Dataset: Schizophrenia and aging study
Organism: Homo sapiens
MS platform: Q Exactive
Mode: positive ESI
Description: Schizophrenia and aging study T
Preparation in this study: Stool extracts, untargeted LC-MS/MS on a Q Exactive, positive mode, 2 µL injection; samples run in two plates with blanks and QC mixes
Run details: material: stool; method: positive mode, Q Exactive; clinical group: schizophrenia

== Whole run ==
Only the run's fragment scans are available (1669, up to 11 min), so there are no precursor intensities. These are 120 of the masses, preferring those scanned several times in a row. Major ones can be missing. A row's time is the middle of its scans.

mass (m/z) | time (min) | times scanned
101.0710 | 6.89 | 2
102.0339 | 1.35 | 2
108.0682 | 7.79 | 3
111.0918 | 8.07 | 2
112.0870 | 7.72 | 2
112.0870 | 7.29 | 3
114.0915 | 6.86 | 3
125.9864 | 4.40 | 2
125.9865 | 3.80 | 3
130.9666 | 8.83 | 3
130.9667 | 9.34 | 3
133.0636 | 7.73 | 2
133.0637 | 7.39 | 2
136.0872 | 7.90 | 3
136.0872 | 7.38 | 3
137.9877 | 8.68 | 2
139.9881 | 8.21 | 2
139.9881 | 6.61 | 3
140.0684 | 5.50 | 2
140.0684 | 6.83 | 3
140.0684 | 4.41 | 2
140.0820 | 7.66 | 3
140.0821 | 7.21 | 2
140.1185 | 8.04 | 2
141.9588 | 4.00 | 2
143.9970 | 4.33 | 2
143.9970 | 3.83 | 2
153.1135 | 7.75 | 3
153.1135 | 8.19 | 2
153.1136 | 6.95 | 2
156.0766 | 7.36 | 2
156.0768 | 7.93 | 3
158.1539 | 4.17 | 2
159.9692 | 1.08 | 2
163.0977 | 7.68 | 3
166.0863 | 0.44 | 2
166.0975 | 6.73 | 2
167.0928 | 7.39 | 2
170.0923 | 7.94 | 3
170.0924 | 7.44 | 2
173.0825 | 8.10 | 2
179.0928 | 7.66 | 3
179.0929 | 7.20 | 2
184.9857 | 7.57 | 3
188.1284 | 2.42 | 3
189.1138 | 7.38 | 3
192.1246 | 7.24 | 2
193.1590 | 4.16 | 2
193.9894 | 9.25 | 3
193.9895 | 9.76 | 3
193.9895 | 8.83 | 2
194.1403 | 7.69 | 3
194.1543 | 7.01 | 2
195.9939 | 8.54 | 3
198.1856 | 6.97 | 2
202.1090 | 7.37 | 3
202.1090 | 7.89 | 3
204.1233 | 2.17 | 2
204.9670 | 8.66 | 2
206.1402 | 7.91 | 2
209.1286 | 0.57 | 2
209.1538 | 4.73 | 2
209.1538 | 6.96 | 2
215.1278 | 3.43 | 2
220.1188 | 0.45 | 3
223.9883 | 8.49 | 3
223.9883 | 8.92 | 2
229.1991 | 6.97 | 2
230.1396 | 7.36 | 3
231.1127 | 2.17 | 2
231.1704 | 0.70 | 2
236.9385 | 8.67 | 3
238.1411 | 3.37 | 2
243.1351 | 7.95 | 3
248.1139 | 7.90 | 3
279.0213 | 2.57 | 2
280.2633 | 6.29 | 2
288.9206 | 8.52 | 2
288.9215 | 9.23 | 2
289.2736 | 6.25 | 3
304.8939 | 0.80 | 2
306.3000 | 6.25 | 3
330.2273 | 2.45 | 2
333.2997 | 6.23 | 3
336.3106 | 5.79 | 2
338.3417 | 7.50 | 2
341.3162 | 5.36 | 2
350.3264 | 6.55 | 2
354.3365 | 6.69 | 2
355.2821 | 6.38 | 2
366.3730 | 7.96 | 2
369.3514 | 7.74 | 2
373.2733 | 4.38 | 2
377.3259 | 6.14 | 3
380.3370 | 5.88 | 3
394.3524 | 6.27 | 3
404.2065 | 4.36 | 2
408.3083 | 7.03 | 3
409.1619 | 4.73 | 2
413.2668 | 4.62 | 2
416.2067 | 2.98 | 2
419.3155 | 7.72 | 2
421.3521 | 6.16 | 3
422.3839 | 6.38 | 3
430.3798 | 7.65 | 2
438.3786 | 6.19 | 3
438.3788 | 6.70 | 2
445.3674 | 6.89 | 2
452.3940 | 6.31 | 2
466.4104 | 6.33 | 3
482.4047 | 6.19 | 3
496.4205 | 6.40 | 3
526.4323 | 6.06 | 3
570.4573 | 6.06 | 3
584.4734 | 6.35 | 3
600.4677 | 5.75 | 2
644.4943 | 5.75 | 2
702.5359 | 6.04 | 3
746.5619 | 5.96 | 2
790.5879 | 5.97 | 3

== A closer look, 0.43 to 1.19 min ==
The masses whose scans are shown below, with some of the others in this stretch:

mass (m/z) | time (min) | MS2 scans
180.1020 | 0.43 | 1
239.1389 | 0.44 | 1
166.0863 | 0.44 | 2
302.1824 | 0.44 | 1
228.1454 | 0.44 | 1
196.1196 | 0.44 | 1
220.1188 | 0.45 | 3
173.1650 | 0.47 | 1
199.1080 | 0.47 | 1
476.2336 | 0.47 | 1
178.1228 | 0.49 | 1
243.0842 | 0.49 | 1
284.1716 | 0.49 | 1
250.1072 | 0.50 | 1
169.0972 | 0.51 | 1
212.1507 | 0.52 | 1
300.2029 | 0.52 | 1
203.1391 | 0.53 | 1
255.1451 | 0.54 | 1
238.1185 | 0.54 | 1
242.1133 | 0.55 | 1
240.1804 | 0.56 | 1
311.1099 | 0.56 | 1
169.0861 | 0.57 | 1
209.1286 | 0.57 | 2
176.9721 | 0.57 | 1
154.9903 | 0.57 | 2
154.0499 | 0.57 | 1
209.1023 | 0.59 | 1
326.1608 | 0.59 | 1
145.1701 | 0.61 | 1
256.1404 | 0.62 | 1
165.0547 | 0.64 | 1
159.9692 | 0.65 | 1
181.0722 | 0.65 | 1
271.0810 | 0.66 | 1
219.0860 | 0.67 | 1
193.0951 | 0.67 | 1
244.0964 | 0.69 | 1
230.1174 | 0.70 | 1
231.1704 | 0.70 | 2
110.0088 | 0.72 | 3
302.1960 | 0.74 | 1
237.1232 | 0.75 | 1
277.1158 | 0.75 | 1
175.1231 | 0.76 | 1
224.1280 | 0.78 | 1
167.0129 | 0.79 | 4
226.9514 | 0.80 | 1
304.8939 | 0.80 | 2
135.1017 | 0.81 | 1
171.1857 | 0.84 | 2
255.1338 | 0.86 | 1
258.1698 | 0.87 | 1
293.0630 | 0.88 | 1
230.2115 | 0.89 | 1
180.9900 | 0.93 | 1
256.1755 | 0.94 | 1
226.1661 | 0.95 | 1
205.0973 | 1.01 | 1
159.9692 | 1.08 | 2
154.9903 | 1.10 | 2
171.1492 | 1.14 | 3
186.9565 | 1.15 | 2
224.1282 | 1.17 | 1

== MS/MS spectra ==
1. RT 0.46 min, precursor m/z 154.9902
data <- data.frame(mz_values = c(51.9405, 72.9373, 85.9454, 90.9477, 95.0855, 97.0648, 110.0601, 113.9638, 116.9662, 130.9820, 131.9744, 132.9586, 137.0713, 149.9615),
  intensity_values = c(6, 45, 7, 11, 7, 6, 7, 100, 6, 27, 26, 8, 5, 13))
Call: Likely inorganic or metal-containing ion. (p = 0.80)

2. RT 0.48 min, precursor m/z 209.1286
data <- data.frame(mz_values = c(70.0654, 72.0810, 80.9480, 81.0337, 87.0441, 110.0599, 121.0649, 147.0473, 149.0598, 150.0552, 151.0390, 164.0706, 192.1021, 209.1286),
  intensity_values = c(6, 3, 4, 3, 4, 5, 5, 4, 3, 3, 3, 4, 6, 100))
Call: Neutral losses: NH3 to 192.1021, C2H7N to 164.0706, C3H9N to 150.0552. Ion formula probably C11H17N2O2+. (p = 0.80)

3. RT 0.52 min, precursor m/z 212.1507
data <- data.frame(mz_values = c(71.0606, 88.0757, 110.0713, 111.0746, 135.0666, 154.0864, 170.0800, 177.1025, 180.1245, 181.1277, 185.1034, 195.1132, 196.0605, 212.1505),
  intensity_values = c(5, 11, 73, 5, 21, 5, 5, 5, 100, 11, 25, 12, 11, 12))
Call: Neutral losses: CH4O to 180.1245. Likely formula C9H17N5O ([M+H]+, ion C9H18N5O+). (p = 0.70)

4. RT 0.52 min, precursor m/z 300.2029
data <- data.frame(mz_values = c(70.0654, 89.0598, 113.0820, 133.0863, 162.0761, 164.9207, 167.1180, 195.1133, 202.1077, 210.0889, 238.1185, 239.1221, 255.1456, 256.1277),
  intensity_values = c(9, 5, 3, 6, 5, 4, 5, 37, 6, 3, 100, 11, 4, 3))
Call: Ion formula probably C13H26N5O3+. This ion alone may not settle the call. Much of the strong signal is not assigned to this ion.

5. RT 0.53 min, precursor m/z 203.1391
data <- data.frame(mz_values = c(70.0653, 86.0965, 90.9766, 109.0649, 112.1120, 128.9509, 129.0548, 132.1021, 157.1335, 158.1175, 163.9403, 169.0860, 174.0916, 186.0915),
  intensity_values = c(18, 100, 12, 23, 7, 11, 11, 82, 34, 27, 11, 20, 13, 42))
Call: Neutral losses: CH3NO to 158.1175, CH2O2 to 157.1335. Likely formula C9H18N2O3 ([M+H]+, ion C9H19N2O3+). (p = 0.84). Class: Carboxylic acids and derivatives.
Chance of each structure for C9H18N2O3 [M+H]+:
- Ala-Ile, CCC(C)C(NC(=O)C(C)N)C(=O)O (0.23)
- Ala-Leu, CC(C)CC(NC(=O)C(C)N)C(=O)O (0.13)
- not listed (0.64)

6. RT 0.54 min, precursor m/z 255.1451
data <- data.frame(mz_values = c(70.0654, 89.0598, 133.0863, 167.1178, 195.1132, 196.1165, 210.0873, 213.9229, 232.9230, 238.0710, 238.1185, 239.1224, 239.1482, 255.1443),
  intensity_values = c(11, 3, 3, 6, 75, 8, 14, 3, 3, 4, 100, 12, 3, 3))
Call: Likely formula C11H18N4O3 ([M+H]+, ion C11H19N4O3+). (p = 0.76).
Chance of each structure for C11H18N4O3 [M+H]+:
- NC(=O)NCCCC1NC(=O)C2CCCN2C1=O (in silico) (0.22)
- not listed (0.78)

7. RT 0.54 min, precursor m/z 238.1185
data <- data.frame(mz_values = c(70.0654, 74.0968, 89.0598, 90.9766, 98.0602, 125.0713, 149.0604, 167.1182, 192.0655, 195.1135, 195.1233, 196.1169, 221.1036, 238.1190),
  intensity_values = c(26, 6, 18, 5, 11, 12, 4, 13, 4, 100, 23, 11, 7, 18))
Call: Elutes with scan 6, and the two masses fit one molecule, C11H18N4O3, as [M+H]+ there and [M+H-NH3]+ here. The ion is then C11H16N3O3+.

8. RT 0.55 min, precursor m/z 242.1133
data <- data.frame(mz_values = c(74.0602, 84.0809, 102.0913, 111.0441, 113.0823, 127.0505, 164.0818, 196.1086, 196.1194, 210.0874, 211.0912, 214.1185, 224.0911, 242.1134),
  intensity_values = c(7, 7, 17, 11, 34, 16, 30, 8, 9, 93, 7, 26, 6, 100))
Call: Neutral losses: CO to 214.1185, CH4O to 210.0874. Likely formula C10H15N3O4 ([M+H]+, ion C10H16N3O4+). (p = 0.80)

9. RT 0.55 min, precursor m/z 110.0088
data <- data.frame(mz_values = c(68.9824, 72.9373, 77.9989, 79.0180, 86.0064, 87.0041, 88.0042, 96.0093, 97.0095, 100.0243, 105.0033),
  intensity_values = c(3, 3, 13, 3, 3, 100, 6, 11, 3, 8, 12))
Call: Likely magnesium adduct ion: MgC3H4NO2+. (p = 0.94)

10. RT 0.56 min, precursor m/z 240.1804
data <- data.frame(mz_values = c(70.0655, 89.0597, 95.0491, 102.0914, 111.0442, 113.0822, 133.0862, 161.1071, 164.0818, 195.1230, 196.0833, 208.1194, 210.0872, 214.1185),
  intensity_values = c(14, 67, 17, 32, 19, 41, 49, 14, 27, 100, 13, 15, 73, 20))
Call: Neutral losses: C2H7N to 195.1230. Ion formula C10H26NO5+; adduct and structure open. A better scan would help confirm this.

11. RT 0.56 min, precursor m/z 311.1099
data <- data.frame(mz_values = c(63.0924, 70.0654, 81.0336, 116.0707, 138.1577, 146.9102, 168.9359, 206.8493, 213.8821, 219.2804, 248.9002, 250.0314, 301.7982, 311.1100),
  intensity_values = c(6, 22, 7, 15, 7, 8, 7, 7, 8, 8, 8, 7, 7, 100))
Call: Low-mass fragments fit 116.0707 C5H10NO2+, 81.0336 C5H5O+, 70.0654 C4H8N+. Commonly read as 70.0654 (proline immonium), though other structures fit.

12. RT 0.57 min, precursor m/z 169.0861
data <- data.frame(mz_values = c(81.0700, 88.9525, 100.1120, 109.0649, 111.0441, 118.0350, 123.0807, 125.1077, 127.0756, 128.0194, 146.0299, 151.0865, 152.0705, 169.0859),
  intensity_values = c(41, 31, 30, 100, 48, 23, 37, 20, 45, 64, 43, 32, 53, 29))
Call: Neutral losses: C2H2O to 127.0756, CH2O2 to 123.0807, C2H4O2 to 109.0649. Ion formula probably C9H13O3+. Much of the strong signal is not assigned to this ion.

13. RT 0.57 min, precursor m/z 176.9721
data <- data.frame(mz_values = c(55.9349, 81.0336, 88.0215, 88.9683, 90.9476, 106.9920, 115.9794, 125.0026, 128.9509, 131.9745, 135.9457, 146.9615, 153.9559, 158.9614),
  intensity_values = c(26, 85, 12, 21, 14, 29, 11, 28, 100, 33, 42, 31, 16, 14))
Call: Likely inorganic or metal-containing ion. (p = 0.80)

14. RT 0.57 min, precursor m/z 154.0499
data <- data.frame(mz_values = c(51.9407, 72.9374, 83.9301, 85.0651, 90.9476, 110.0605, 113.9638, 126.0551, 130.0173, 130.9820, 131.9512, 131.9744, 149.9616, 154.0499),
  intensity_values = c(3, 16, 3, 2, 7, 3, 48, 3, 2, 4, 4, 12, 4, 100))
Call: Ion formula C7H8NO3+; adduct and structure open. A better scan would help confirm this.

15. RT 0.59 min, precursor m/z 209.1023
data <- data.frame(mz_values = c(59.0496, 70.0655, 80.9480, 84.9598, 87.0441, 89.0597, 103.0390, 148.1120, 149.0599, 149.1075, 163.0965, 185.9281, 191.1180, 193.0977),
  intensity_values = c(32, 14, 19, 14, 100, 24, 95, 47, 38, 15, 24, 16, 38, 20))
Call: Neutral losses: CH2O2 to 163.0965. Low-mass fragments fit 163.0965 C7H15O4+, 103.0390 C4H7O3+, 89.0597 C4H9O2+, 87.0441 C4H7O2+, 59.0496 C3H7O+. Commonly read as 89.0597 (polyethylene glycol unit), though other structures fit.

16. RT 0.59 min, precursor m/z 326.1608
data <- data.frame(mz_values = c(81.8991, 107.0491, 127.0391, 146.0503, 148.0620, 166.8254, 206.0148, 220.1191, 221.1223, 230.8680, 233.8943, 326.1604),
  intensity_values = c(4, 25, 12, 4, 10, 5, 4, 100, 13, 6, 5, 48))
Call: Low-mass fragments fit 148.0620 C6H6N5+, 127.0391 C6H7O3+, 107.0491 C7H7O+. Tentative formulas, best first: C17H20N5O2+, score 0.48; C17H28NOS2+, score 0.11.

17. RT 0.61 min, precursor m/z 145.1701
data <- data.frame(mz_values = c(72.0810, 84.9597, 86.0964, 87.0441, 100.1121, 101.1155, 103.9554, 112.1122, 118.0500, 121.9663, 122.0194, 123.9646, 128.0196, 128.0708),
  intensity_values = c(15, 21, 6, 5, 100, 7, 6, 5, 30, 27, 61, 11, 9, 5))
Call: Neutral losses: C2H7N to 100.1121. Likely formula C8H20N2 ([M+H]+, ion C8H21N2+). Much of the strong signal is not assigned to this ion.

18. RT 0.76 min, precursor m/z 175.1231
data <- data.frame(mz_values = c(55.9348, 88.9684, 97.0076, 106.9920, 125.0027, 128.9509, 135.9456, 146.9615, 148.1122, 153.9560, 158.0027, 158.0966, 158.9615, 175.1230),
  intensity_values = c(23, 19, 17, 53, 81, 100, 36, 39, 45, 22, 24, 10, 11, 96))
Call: Neutral losses: NH3 to 158.0966, HCN to 148.1122. Ion formula C11H15N2+; adduct and structure open. Possibly formed in the source. Much of the strong signal is not assigned to this ion.

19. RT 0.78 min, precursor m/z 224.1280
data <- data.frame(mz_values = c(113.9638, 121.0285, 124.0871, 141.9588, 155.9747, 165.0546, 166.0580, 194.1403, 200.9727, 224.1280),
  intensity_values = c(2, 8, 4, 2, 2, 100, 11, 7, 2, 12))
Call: Neutral losses: C3H9N to 165.0546. Ion formula C12H18NO3+; adduct and structure open. A better scan would help confirm this. (p = 0.93)

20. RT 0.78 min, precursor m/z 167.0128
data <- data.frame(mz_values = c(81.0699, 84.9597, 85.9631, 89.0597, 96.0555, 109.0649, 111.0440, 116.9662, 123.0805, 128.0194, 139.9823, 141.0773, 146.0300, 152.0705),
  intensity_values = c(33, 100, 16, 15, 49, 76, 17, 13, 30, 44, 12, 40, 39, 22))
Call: Likely inorganic or metal-containing ion. A better scan would help confirm this. (p = 0.78)

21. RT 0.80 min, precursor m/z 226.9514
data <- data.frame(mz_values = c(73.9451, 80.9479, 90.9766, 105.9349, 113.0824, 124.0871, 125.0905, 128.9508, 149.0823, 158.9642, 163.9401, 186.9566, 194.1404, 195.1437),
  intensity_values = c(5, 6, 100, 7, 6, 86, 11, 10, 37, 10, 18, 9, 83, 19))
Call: Likely salt cluster ion. A better scan would help confirm this. (p = 0.78)

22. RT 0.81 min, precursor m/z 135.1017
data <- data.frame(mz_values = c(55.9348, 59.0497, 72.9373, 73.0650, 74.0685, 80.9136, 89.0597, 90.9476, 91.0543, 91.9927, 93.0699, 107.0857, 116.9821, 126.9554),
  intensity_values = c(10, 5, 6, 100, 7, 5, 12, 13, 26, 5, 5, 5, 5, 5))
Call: Neutral losses: C2H6O to 89.0597. Likely 2-(2-Ethoxyethoxy)ethanol, CCOCCOCCO (C6H14O3, [M+H]+). (p = 0.80). Class: Organooxygen compounds.
Chance of each structure for C6H14O3 [M+H]+:
- 2-(2-Ethoxyethoxy)ethanol, CCOCCOCCO (0.80)
- not listed (0.20)

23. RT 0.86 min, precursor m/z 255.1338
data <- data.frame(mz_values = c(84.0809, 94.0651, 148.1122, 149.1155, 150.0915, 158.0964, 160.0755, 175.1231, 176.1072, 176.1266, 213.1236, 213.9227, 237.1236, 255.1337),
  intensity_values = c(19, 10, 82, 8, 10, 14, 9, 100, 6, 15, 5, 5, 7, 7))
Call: [M+H]+ of C12H18N2O4; best candidate, uncertain: pyrraline, NC(CCCCn1c(C=O)ccc1CO)C(=O)O. (p = 0.68). Class: Carboxylic acids and derivatives.
Chance of each structure for C12H18N2O4 [M+H]+:
- pyrraline, NC(CCCCn1c(C=O)ccc1CO)C(=O)O (0.68)
- NC(CCCCc1cc(CO)[nH]c1C=O)C(=O)O (0.04)
- not listed (0.28)

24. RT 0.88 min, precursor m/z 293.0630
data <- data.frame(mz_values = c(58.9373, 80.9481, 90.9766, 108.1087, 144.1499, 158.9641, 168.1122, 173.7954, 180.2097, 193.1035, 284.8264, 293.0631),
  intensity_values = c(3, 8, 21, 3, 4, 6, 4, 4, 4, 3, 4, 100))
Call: Likely inorganic or metal-containing ion. (p = 0.65)

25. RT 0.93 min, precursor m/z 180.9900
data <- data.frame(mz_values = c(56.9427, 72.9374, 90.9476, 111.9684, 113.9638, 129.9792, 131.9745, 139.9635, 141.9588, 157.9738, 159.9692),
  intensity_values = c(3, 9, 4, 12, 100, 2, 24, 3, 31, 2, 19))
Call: Likely inorganic or metal-containing ion. (p = 0.80)

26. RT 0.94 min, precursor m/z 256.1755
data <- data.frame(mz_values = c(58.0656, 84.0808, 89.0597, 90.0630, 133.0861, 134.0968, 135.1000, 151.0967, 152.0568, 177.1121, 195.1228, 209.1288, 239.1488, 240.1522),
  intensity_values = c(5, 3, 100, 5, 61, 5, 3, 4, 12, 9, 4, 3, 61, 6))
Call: Neutral losses: NH3 to 239.1488. Likely pentaethylene glycol, OCCOCCOCCOCCOCCO (C10H22O6, [M+NH4]+). (p = 0.89). Class: Organooxygen compounds.
Chance of each structure for C10H22O6 [M+NH4]+:
- pentaethylene glycol, OCCOCCOCCOCCOCCO (0.89)
- not listed (0.11)

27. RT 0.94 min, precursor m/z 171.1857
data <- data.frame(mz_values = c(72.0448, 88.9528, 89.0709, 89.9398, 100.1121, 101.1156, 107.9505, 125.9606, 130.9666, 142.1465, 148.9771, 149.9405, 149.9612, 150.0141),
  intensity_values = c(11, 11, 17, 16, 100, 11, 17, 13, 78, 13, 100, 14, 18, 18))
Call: Ion formula probably C10H23N2+. A better scan would help confirm this. Much of the strong signal is not assigned to this ion.

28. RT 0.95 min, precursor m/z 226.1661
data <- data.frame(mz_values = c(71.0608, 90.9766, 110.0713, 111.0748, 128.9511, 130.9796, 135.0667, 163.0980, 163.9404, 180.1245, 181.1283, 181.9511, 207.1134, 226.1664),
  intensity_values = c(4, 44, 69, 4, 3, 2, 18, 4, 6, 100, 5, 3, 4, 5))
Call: Neutral losses: C2H6O to 180.1245. Likely formula C10H19N5O ([M+H]+, ion C10H20N5O+). A better scan would help confirm this. (p = 0.80)

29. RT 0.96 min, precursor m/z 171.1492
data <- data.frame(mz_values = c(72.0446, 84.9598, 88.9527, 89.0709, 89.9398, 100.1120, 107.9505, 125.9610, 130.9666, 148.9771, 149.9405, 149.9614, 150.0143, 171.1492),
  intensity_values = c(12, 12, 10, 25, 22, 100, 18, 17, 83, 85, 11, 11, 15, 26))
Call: Likely formula C9H18N2O ([M+H]+, ion C9H19N2O+). Much of the strong signal is not assigned to this ion.

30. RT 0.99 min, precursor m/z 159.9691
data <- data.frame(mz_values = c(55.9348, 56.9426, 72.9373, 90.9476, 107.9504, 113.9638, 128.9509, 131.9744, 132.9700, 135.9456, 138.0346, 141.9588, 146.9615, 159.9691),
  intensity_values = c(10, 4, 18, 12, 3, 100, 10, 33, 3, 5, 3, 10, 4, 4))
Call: Likely inorganic or metal-containing ion. (p = 0.80)

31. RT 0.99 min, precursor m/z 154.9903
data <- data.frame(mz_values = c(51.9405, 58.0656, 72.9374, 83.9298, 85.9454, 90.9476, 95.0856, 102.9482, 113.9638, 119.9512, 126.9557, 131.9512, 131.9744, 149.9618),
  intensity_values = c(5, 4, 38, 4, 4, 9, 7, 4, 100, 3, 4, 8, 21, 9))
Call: Likely inorganic or metal-containing ion. (p = 0.80)

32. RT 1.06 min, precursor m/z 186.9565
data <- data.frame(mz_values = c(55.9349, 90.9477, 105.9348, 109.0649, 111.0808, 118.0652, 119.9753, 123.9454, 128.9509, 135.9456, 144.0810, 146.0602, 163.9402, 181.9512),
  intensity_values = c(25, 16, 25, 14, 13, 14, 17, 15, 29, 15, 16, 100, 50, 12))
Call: Likely inorganic or metal-containing ion. (p = 0.80)

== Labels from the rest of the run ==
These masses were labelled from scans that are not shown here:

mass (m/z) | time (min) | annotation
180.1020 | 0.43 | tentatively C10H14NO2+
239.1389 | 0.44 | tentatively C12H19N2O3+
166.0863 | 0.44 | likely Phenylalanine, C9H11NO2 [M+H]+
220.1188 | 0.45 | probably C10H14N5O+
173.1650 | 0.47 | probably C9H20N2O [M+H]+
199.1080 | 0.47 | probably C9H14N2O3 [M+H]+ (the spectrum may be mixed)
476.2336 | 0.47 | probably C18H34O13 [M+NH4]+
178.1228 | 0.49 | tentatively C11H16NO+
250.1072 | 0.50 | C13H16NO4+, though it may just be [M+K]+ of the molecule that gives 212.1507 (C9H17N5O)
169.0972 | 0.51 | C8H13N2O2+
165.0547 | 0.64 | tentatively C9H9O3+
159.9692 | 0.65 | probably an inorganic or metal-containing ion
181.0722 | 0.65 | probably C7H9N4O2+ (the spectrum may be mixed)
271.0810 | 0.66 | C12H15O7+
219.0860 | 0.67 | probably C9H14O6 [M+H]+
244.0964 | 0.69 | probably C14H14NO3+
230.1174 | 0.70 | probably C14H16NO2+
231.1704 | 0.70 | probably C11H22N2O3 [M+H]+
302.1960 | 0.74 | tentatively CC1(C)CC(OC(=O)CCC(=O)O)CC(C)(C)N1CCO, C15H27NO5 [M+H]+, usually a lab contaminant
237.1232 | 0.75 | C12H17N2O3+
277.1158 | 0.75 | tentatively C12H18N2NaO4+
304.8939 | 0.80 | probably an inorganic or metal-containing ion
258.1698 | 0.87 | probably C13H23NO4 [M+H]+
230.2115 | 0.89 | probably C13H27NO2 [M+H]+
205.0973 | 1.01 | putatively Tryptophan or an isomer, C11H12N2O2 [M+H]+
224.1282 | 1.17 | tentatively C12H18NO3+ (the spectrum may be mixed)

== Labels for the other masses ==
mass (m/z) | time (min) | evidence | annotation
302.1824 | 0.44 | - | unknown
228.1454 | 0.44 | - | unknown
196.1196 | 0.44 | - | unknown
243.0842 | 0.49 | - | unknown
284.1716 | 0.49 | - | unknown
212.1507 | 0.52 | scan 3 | probably C9H17N5O [M+H]+
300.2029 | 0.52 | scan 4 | tentatively C13H26N5O3+ (the spectrum may be mixed)
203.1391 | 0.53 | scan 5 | probably C9H18N2O3 [M+H]+
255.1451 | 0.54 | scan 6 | probably C11H18N4O3 [M+H]+
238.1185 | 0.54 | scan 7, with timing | probably [M+H-NH3]+ of the molecule that gives 255.1451 (C11H18N4O3)
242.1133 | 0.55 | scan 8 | probably C10H15N3O4 [M+H]+
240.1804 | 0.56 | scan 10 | probably C10H26NO5+
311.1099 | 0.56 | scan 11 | unknown
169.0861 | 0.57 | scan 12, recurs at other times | tentatively C9H13O3+ (the spectrum may be mixed) (perhaps background, or a peak's tail)
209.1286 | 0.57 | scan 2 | tentatively C11H17N2O2+
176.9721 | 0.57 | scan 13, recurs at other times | probably an inorganic or metal-containing ion (perhaps background, or a peak's tail)
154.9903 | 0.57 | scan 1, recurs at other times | probably an inorganic or metal-containing ion (perhaps background, or a peak's tail)
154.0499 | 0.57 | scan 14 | probably C7H8NO3+
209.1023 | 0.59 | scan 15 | unknown
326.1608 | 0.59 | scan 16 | unknown
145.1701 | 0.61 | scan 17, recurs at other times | probably C8H20N2 [M+H]+ (the spectrum may be mixed) (perhaps background, or a peak's tail)
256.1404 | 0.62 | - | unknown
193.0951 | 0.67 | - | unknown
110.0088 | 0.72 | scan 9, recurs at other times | probably a magnesium adduct ion (perhaps background, or a peak's tail)
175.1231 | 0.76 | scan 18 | probably C11H15N2+ (the spectrum may be mixed)
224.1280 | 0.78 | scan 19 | probably C12H18NO3+
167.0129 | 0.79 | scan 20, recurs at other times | probably an inorganic or metal-containing ion (perhaps background, or a peak's tail)
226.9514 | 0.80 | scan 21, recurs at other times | probably a salt cluster ion (perhaps background, or a peak's tail)
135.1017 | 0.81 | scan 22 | likely 2-(2-Ethoxyethoxy)ethanol, C6H14O3 [M+H]+, usually a lab contaminant
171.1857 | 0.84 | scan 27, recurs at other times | tentatively C10H23N2+ (the spectrum may be mixed) (perhaps background, or a peak's tail)
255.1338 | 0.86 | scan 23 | tentatively pyrraline, C12H18N2O4 [M+H]+
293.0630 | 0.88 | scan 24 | probably an inorganic or metal-containing ion
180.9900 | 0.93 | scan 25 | probably an inorganic or metal-containing ion
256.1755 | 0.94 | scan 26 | likely pentaethylene glycol, C10H22O6 [M+NH4]+, usually a lab contaminant
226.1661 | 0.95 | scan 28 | probably C10H19N5O [M+H]+
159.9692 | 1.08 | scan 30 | probably an inorganic or metal-containing ion
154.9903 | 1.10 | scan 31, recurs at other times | probably an inorganic or metal-containing ion (perhaps background, or a peak's tail)
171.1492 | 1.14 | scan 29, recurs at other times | probably C9H18N2O [M+H]+ (the spectrum may be mixed) (perhaps background, or a peak's tail)
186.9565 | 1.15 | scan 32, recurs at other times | probably an inorganic or metal-containing ion (perhaps background, or a peak's tail)

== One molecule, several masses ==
- At 0.54 min, 2 masses probably come from one molecule, C11H18N4O3: 255.1451 [M+H]+ and 238.1185 [M+H-NH3]+.